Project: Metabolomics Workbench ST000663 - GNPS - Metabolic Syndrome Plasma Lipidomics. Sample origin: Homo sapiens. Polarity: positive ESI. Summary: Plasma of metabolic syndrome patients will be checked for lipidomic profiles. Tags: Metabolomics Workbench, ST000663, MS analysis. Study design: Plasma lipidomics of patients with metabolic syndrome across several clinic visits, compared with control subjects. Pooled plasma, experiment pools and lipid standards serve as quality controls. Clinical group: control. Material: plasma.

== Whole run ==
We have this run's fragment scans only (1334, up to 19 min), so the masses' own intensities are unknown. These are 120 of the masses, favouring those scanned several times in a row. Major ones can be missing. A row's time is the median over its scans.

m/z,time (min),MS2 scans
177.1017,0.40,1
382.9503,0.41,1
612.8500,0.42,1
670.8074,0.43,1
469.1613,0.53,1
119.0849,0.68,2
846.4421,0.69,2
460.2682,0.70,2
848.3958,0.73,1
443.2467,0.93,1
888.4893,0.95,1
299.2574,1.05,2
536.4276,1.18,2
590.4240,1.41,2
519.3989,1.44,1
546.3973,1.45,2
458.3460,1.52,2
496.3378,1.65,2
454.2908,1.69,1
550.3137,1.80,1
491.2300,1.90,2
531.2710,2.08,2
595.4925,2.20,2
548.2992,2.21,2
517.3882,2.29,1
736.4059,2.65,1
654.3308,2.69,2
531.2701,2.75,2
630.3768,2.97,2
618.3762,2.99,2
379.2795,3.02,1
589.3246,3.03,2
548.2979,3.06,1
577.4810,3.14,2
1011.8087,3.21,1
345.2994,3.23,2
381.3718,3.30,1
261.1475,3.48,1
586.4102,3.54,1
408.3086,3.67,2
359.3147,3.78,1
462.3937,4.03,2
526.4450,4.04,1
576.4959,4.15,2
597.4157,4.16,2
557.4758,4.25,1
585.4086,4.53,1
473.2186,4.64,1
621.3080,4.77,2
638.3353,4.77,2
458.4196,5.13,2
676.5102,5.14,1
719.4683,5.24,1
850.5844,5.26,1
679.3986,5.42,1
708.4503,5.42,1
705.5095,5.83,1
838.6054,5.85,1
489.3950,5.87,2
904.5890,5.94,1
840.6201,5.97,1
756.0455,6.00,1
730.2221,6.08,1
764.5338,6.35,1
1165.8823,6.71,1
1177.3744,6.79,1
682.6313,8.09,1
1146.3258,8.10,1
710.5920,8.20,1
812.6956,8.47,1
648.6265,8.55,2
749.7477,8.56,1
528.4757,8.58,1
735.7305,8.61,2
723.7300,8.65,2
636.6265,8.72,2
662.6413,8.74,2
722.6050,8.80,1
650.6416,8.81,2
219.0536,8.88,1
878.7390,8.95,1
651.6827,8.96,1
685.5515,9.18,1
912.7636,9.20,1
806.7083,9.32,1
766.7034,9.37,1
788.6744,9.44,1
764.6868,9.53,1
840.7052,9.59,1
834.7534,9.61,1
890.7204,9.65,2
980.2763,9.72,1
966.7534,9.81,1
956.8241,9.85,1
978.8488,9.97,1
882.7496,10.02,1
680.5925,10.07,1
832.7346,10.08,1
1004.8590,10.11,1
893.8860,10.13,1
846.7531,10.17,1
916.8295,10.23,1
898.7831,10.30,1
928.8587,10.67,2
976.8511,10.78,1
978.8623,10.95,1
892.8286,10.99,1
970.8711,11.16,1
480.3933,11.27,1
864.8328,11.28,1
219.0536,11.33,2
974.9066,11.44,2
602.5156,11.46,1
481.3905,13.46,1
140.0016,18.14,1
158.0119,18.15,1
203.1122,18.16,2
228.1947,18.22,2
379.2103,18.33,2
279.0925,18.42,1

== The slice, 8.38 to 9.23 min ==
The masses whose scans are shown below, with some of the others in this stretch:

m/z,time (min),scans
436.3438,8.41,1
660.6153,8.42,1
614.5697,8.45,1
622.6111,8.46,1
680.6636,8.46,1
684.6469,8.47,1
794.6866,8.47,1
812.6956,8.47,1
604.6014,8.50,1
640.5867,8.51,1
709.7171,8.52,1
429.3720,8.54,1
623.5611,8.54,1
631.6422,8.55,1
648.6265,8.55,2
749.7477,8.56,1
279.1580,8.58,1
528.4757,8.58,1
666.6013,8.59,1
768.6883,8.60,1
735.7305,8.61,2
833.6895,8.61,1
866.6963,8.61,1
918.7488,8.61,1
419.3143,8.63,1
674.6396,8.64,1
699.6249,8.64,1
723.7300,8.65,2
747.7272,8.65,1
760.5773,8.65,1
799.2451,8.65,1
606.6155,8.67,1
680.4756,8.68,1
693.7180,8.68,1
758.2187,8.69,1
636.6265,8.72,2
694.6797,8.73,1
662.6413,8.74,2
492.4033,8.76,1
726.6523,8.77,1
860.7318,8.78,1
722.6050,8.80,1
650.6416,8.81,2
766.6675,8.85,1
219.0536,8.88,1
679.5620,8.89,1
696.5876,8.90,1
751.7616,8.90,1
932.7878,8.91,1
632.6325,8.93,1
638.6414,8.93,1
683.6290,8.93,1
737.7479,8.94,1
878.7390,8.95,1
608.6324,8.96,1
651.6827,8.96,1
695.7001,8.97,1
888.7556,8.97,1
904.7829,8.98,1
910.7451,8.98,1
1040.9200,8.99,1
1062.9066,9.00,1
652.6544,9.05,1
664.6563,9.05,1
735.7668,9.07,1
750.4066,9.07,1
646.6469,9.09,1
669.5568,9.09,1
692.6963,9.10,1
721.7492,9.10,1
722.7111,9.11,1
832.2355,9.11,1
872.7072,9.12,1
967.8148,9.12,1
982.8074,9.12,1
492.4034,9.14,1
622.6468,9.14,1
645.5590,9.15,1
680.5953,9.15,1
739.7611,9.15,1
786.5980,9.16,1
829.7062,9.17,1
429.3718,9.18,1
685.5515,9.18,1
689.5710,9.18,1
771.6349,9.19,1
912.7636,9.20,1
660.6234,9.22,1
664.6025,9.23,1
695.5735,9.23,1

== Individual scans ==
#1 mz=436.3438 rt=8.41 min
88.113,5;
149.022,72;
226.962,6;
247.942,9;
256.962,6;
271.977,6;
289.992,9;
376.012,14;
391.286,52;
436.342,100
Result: Best ion formula, uncertain: C26H46NO4+. This scan alone may not settle the call.

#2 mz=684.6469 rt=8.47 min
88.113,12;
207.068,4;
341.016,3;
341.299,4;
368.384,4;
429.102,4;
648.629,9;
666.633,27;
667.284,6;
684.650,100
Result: Best ion formula, uncertain: C42H86NO5+.

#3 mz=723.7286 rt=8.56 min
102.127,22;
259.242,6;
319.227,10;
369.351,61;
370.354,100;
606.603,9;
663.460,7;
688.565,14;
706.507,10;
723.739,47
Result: Fragments with one fitting formula: 102.127 C6H16N+. Formula candidates: C46H95N2O3+, score 0.36.

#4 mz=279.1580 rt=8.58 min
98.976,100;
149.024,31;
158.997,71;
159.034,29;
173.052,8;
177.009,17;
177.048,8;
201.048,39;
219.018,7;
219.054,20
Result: Reads as calcium adduct ion (CaC10H27N2O4+).

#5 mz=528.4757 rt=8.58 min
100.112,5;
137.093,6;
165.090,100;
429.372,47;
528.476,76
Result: Best ion formula, uncertain: C35H62NO2+. Class: Prenol lipids.
Annotated peaks: 100.112: C6H14N+; 165.090: C10H13O2+; 429.372: C29H49O2+ (C6H13N lost); 528.476: precursor

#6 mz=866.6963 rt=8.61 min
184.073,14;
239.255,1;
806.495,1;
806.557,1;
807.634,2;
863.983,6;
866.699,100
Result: Best ion formula, uncertain: C51H97NO7P+.
Annotated peaks: 184.073: C5H15NO4P+; 866.699: precursor

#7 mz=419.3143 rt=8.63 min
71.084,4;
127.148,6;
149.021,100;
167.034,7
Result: Likely formula C26H42O4 ([M+H]+, ion C26H43O4+).

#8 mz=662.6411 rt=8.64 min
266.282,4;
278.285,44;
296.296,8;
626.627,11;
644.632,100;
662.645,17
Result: A weak lead: Cer 43:2;O2, C43H83NO3, [M+H]+.
Annotated peaks: 278.285: C19H36N+; 296.296: C19H38NO+; 626.627: C43H80NO+ (2 H2O lost); 644.632: C43H82NO2+ (H2O lost); 662.645: precursor

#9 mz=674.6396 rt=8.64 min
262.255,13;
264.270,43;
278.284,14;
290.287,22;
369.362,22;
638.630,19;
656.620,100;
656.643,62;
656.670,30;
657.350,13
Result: The ion is C44H84NO3+. This scan alone may not settle the call.

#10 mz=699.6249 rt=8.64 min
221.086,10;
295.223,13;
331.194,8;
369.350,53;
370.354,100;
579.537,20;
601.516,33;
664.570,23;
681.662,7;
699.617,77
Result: Formula candidates: C41H83N2O6+, score 0.09.

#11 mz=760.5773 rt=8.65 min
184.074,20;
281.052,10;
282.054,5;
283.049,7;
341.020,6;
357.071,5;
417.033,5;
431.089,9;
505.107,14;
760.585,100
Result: The ion is C42H83NO8P+. This scan alone may not settle the call.

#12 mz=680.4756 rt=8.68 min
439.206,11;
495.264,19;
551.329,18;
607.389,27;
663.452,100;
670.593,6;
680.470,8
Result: [M+NH4]+ of C42H63O4P; probably Tris(2,4-di-tert-butylphenyl)phosphate, CC(C)(C)c1ccc(OP(=O)(Oc2ccc(C(C)(C)C)cc2C(C)(C)C)Oc2ccc(C(C)(C)C)cc2C(C)(C)C)c(C(C)(C)C)c1 or a near isomer. Class: Organic phosphoric acids and derivatives.
Chance of each structure for C42H63O4P [M+NH4]+: Tris(2,4-di-tert-butylphenyl)phosphate, CC(C)(C)c1ccc(OP(=O)(Oc2ccc(C(C)(C)C)cc2C(C)(C)C)Oc2ccc(C(C)(C)C)cc2C(C)(C)C)c(C(C)(C)C)c1 (0.39); tris(3,5-ditert-butylphenyl) phosphate, CC(C)(C)c1cc(OP(=O)(Oc2cc(C(C)(C)C)cc(C(C)(C)C)c2)Oc2cc(C(C)(C)C)cc(C(C)(C)C)c2)cc(C(C)(C)C)c1 (0.04); none of these (0.57)
Annotated peaks: 439.206: C26H32O4P+; 495.264: C30H40O4P+ (C12H27N lost); 551.329: C34H48O4P+ (C8H19N lost); 607.389: C38H56O4P+ (C4H11N lost); 663.452: C42H64O4P+ (NH3 lost)

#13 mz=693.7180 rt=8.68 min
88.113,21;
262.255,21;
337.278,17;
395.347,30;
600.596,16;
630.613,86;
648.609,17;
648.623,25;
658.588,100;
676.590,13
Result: Reads as inorganic or metal-containing ion. This scan alone may not settle the call.

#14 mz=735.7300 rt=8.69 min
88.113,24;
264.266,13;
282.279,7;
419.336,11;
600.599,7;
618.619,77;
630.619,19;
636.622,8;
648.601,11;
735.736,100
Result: A weak lead: Cer 47:2;O2, C47H91NO3, [M+NH4]+.

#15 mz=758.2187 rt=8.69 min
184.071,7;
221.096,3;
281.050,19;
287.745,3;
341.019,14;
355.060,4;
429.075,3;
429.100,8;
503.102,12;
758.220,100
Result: Reads as siloxane background ion. This scan alone may not settle the call.

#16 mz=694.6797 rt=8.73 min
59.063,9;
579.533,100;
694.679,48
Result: Reads as inorganic or metal-containing ion.

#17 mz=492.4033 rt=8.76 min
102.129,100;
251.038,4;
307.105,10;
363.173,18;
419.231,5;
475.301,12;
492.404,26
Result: Fragments with one fitting formula: 102.129 C6H16N+. Formula candidates: C30H54NO4+, score 0.19.

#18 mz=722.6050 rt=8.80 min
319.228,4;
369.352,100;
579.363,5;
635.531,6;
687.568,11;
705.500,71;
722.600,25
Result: Likely the lipid CE 20:4;O2 (C47H76O4, [M+NH4]+).
Annotated peaks: 319.228: C20H31O3+; 369.352: C27H45+; 687.568: C47H75O3+ (H2O + NH3 lost); 722.600: precursor

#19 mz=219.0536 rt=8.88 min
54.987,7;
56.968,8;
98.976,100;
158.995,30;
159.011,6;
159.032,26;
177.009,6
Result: Reads as metal adduct ion.

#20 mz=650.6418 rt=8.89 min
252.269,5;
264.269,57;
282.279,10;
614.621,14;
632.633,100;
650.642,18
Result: [M+H]+ of Cer 18:1;O2/24:0, C42H83NO3 (rule-based lipid annotation).
Annotated peaks: 252.269: C17H34N+; 264.269: C18H34N+; 282.279: C18H36NO+; 614.621: C42H80NO+ (2 H2O lost); 632.633: C42H82NO2+ (H2O lost); 650.642: precursor

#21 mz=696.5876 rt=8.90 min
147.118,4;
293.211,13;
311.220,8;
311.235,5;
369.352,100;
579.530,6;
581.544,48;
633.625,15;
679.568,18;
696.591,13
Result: Likely formula C45H74O4 ([M+NH4]+, ion C45H78NO4+). Class: Steroids and steroid derivatives. This scan alone may not settle the call.
Annotated peaks: 293.211: C18H29O3+; 311.220: C18H31O4+; 369.352: C27H45+; 679.568: C45H75O4+ (NH3 lost); 696.591: precursor

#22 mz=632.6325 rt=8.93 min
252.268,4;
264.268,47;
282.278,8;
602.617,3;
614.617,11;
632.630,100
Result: The ion is C42H82NO2+. Class: Sphingolipids.
Annotated peaks: 252.268: C17H34N+; 264.268: C18H34N+; 282.278: C18H36NO+; 632.630: precursor

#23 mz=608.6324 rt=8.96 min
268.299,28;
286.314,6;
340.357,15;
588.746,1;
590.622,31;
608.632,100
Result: Likely formula C40H81NO2 ([M+H]+, ion C40H82NO2+). Class: Fatty Acyls.
Annotated peaks: 268.299: C18H38N+; 340.357: C22H46NO+; 590.622: C40H80NO+ (H2O lost); 608.632: precursor

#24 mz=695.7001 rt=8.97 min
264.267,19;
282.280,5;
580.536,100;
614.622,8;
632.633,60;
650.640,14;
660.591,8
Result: Best ion formula, uncertain: C44H91N2O3+.

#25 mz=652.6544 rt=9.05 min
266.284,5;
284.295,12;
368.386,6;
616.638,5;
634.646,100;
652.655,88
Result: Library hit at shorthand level: Cer 42:0;O2 | C42H85NO3 | [M+H]+. (ceramide).
Annotated peaks: 266.284: C18H36N+; 284.295: C18H38NO+; 616.638: C42H82NO+ (2 H2O lost); 634.646: C42H84NO2+ (H2O lost); 652.655: precursor

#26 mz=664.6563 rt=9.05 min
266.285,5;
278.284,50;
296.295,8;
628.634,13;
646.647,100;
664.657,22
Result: Likely formula C43H85NO3 ([M+H]+, ion C43H86NO3+). Class: Sphingolipids.
Annotated peaks: 266.285: C18H36N+; 278.284: C19H36N+; 296.295: C19H38NO+; 646.647: C43H84NO2+ (H2O lost); 664.657: precursor

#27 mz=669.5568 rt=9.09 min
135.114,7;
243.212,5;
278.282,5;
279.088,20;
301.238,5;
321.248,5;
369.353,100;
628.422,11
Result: A weak lead: CE 18:3, C45H74O2, [M+Na]+. This ion alone may not settle the call.
Annotated peaks: 243.212: C18H27+; 369.353: C27H45+

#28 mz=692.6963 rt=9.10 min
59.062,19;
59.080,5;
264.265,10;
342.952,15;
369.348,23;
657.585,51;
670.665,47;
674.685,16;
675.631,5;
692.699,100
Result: Reads as inorganic or metal-containing ion.

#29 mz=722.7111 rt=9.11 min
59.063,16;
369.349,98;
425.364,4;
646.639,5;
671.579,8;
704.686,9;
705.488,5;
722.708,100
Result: Formula candidates: C50H92NO+, score 0.48.

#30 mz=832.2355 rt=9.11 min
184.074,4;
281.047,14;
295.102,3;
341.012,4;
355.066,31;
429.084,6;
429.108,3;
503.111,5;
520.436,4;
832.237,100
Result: Reads as siloxane background ion.

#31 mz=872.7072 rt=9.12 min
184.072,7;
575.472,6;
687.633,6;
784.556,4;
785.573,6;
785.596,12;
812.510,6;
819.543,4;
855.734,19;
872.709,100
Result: Best ion formula, uncertain: C50H99NO8P+.

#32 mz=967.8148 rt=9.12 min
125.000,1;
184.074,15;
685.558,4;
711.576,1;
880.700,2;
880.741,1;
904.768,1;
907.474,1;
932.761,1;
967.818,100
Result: Best ion formula, uncertain: C57H112N2O7P+. This scan alone may not settle the call.
Annotated peaks: 125.000: C2H6O4P+; 184.074: C5H15NO4P+; 711.576: C41H80N2O5P+; 967.818: precursor

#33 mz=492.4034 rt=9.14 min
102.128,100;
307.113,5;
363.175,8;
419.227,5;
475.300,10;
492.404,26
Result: Best ion formula, uncertain: C30H54NO4+. This scan alone may not settle the call.

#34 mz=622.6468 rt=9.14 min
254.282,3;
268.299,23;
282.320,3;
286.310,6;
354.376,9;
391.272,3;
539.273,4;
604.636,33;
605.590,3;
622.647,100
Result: Best ion formula, uncertain: C41H84NO2+. This scan alone may not settle the call.
Annotated peaks: 268.299: C18H38N+; 286.310: C18H40NO+; 604.636: C41H82NO+ (H2O lost); 622.647: precursor

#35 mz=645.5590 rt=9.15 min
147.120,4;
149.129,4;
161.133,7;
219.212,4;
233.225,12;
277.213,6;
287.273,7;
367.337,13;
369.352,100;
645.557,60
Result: A weak lead: CE 18:4, C45H72O2, [M+H]+.
Annotated peaks: 161.133: C12H17+; 219.212: C16H27+; 233.225: C17H29+; 287.273: C21H35+; 367.337: C27H43+; 369.352: C27H45+; 645.557: precursor

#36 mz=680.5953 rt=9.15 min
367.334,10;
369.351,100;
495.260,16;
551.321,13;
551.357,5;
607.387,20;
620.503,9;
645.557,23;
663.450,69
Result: Likely formula C45H74O3 ([M+NH4]+, ion C45H78NO3+). Class: Steroids and steroid derivatives. This scan alone may not settle the call.
Annotated peaks: 367.334: C27H43+; 369.351: C27H45+; 645.557: C45H73O2+ (H2O + NH3 lost)

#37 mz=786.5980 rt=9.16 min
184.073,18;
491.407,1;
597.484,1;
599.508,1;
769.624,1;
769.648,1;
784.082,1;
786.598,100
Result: phosphatidylcholine; PC 36:2; C44H84NO8P; [M+H]+.
Annotated peaks: 184.073: C5H15NO4P+; 491.407: C31H55O4+; 597.484: C32H70O7P+ (C12H15NO lost); 786.598: precursor

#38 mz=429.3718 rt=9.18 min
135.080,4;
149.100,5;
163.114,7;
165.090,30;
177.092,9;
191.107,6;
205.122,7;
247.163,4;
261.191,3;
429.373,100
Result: Best ion formula, uncertain: C29H49O2+. This scan alone may not settle the call.

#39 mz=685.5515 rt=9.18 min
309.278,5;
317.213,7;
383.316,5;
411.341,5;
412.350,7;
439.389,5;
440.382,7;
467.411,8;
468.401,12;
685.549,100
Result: Elutes with scan 36, and the two masses fit one molecule, C45H74O3, as [M+NH4]+ there and [M+Na]+ here. That would make the ion C45H74NaO3+.

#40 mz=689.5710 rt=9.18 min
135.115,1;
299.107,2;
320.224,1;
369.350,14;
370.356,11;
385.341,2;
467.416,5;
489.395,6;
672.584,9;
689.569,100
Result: Best ion formula, uncertain: C41H78NaO6+.
Annotated peaks: 489.395: C29H54NaO4+; 689.569: precursor

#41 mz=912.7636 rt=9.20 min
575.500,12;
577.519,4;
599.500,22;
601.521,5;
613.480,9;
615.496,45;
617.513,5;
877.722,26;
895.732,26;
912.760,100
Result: Best ion formula, uncertain: C57H102NO7+.
Annotated peaks: 577.519: C37H69O4+; 599.500: C39H67O4+; 601.521: C39H69O4+; 613.480: C39H65O5+; 615.496: C39H67O5+; 617.513: C39H69O5+; 912.760: precursor

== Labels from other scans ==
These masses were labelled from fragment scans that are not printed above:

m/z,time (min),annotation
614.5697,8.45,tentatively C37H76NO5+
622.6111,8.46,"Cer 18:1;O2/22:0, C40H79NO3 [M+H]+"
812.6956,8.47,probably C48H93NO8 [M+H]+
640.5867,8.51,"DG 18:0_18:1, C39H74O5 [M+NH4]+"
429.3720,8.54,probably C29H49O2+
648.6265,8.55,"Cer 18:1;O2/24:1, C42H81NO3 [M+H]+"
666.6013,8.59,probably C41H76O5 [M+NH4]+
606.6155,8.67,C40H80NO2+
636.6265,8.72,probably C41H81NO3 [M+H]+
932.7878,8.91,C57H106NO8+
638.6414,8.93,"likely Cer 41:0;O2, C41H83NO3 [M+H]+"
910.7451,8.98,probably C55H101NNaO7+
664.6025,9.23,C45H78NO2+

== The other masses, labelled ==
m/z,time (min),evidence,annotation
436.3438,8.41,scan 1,tentatively C26H46NO4+
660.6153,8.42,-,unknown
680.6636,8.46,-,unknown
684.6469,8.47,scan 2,tentatively C42H86NO5+
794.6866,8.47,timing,probably [M+H-H2O]+ of the molecule that gives 812.6956 (C48H93NO8)
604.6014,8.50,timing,probably [M+H-H2O]+ of the molecule that gives 622.6111 (Cer 18:1;O2/22:0)
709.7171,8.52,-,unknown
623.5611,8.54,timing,probably [M+H]+ of the molecule that gives 640.5867 (DG 18:0_18:1)
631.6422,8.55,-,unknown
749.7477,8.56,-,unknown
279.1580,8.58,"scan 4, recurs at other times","probably a calcium adduct ion (perhaps background, or a peak's tail)"
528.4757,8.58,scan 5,tentatively C35H62NO2+
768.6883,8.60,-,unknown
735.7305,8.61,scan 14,"tentatively Cer 47:2;O2, C47H91NO3 [M+NH4]+"
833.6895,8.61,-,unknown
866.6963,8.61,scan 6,tentatively C51H97NO7P+
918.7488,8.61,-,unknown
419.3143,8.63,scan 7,probably C26H42O4 [M+H]+
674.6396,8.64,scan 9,probably C44H84NO3+
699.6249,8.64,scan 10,unknown
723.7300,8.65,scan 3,unknown
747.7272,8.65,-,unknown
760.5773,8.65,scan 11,probably C42H83NO8P+
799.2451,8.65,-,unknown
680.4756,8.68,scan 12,"likely Tris(2,4-di-tert-butylphenyl)phosphate or an isomer, C42H63O4P [M+NH4]+, usually a lab contaminant"
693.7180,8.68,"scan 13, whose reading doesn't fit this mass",unknown
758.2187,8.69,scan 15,probably a siloxane background ion
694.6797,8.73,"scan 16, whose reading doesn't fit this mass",unknown
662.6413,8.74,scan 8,"tentatively Cer 43:2;O2, C43H83NO3 [M+H]+"
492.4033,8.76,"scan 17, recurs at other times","unknown (perhaps background, or a peak's tail)"
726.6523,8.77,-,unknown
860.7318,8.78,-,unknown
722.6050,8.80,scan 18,"likely CE 20:4;O2, C47H76O4 [M+NH4]+"
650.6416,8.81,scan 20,"Cer 18:1;O2/24:0, C42H83NO3 [M+H]+"
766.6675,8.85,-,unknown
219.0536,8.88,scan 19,probably a metal adduct ion
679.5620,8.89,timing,probably [M+H]+ of the molecule that gives 696.5876 (C45H74O4)
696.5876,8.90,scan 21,probably C45H74O4 [M+NH4]+
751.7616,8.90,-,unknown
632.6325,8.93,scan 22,C42H82NO2+
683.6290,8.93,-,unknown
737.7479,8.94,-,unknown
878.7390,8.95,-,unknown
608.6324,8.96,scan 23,probably C40H81NO2 [M+H]+
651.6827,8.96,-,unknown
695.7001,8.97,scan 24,tentatively C44H91N2O3+
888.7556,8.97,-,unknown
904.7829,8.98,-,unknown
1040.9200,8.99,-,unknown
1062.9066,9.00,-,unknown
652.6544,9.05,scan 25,"putatively Cer 42:0;O2, C42H85NO3 [M+H]+"
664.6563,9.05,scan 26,probably C43H85NO3 [M+H]+
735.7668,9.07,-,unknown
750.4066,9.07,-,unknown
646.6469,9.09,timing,probably [M+H-H2O]+ of the molecule that gives 664.6563 (C43H85NO3)
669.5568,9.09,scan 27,"tentatively CE 18:3, C45H74O2 [M+Na]+"
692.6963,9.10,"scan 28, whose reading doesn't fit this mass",unknown
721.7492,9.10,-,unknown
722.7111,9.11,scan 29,unknown
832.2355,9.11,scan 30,probably a siloxane background ion
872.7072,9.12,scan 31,tentatively C50H99NO8P+
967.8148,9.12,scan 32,tentatively C57H112N2O7P+
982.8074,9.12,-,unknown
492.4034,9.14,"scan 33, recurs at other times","tentatively C30H54NO4+ (perhaps background, or a peak's tail)"
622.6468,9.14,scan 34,tentatively C41H84NO2+
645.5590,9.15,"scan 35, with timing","tentatively CE 18:4, C45H72O2 [M+H]+, though it may just be [M+H-H2O]+ of the molecule that gives 680.5953 (C45H74O3)"
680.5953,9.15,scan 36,probably C45H74O3 [M+NH4]+
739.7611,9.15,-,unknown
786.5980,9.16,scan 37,"PC 36:2, C44H84NO8P [M+H]+"
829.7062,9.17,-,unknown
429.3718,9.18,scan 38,tentatively C29H49O2+
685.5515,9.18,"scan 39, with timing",probably [M+Na]+ of the molecule that gives 680.5953 (C45H74O3)
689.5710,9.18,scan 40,tentatively C41H78NaO6+
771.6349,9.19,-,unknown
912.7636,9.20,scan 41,tentatively C57H102NO7+
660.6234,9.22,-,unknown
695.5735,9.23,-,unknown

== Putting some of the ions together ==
- At 8.46 min, 2 masses probably come from one molecule, Cer 18:1;O2/22:0 (C40H79NO3): 622.6111 [M+H]+ and 604.6014 [M+H-H2O]+.
- At 8.47 min, 2 masses probably come from one molecule, C48H93NO8: 812.6956 [M+H]+ and 794.6866 [M+H-H2O]+.
- At 8.51 min, 2 masses probably come from one molecule, DG 18:0_18:1 (C39H74O5): 640.5867 [M+NH4]+ and 623.5611 [M+H]+.
- At 8.90 min, 2 masses probably come from one molecule, C45H74O4: 696.5876 [M+NH4]+ and 679.5620 [M+H]+.
- At 9.05 min, 2 masses probably come from one molecule, C43H85NO3: 664.6563 [M+H]+ and 646.6469 [M+H-H2O]+.
- At 9.15 min, 2 masses probably come from one molecule, C45H74O3: 680.5953 [M+NH4]+ and 685.5515 [M+Na]+.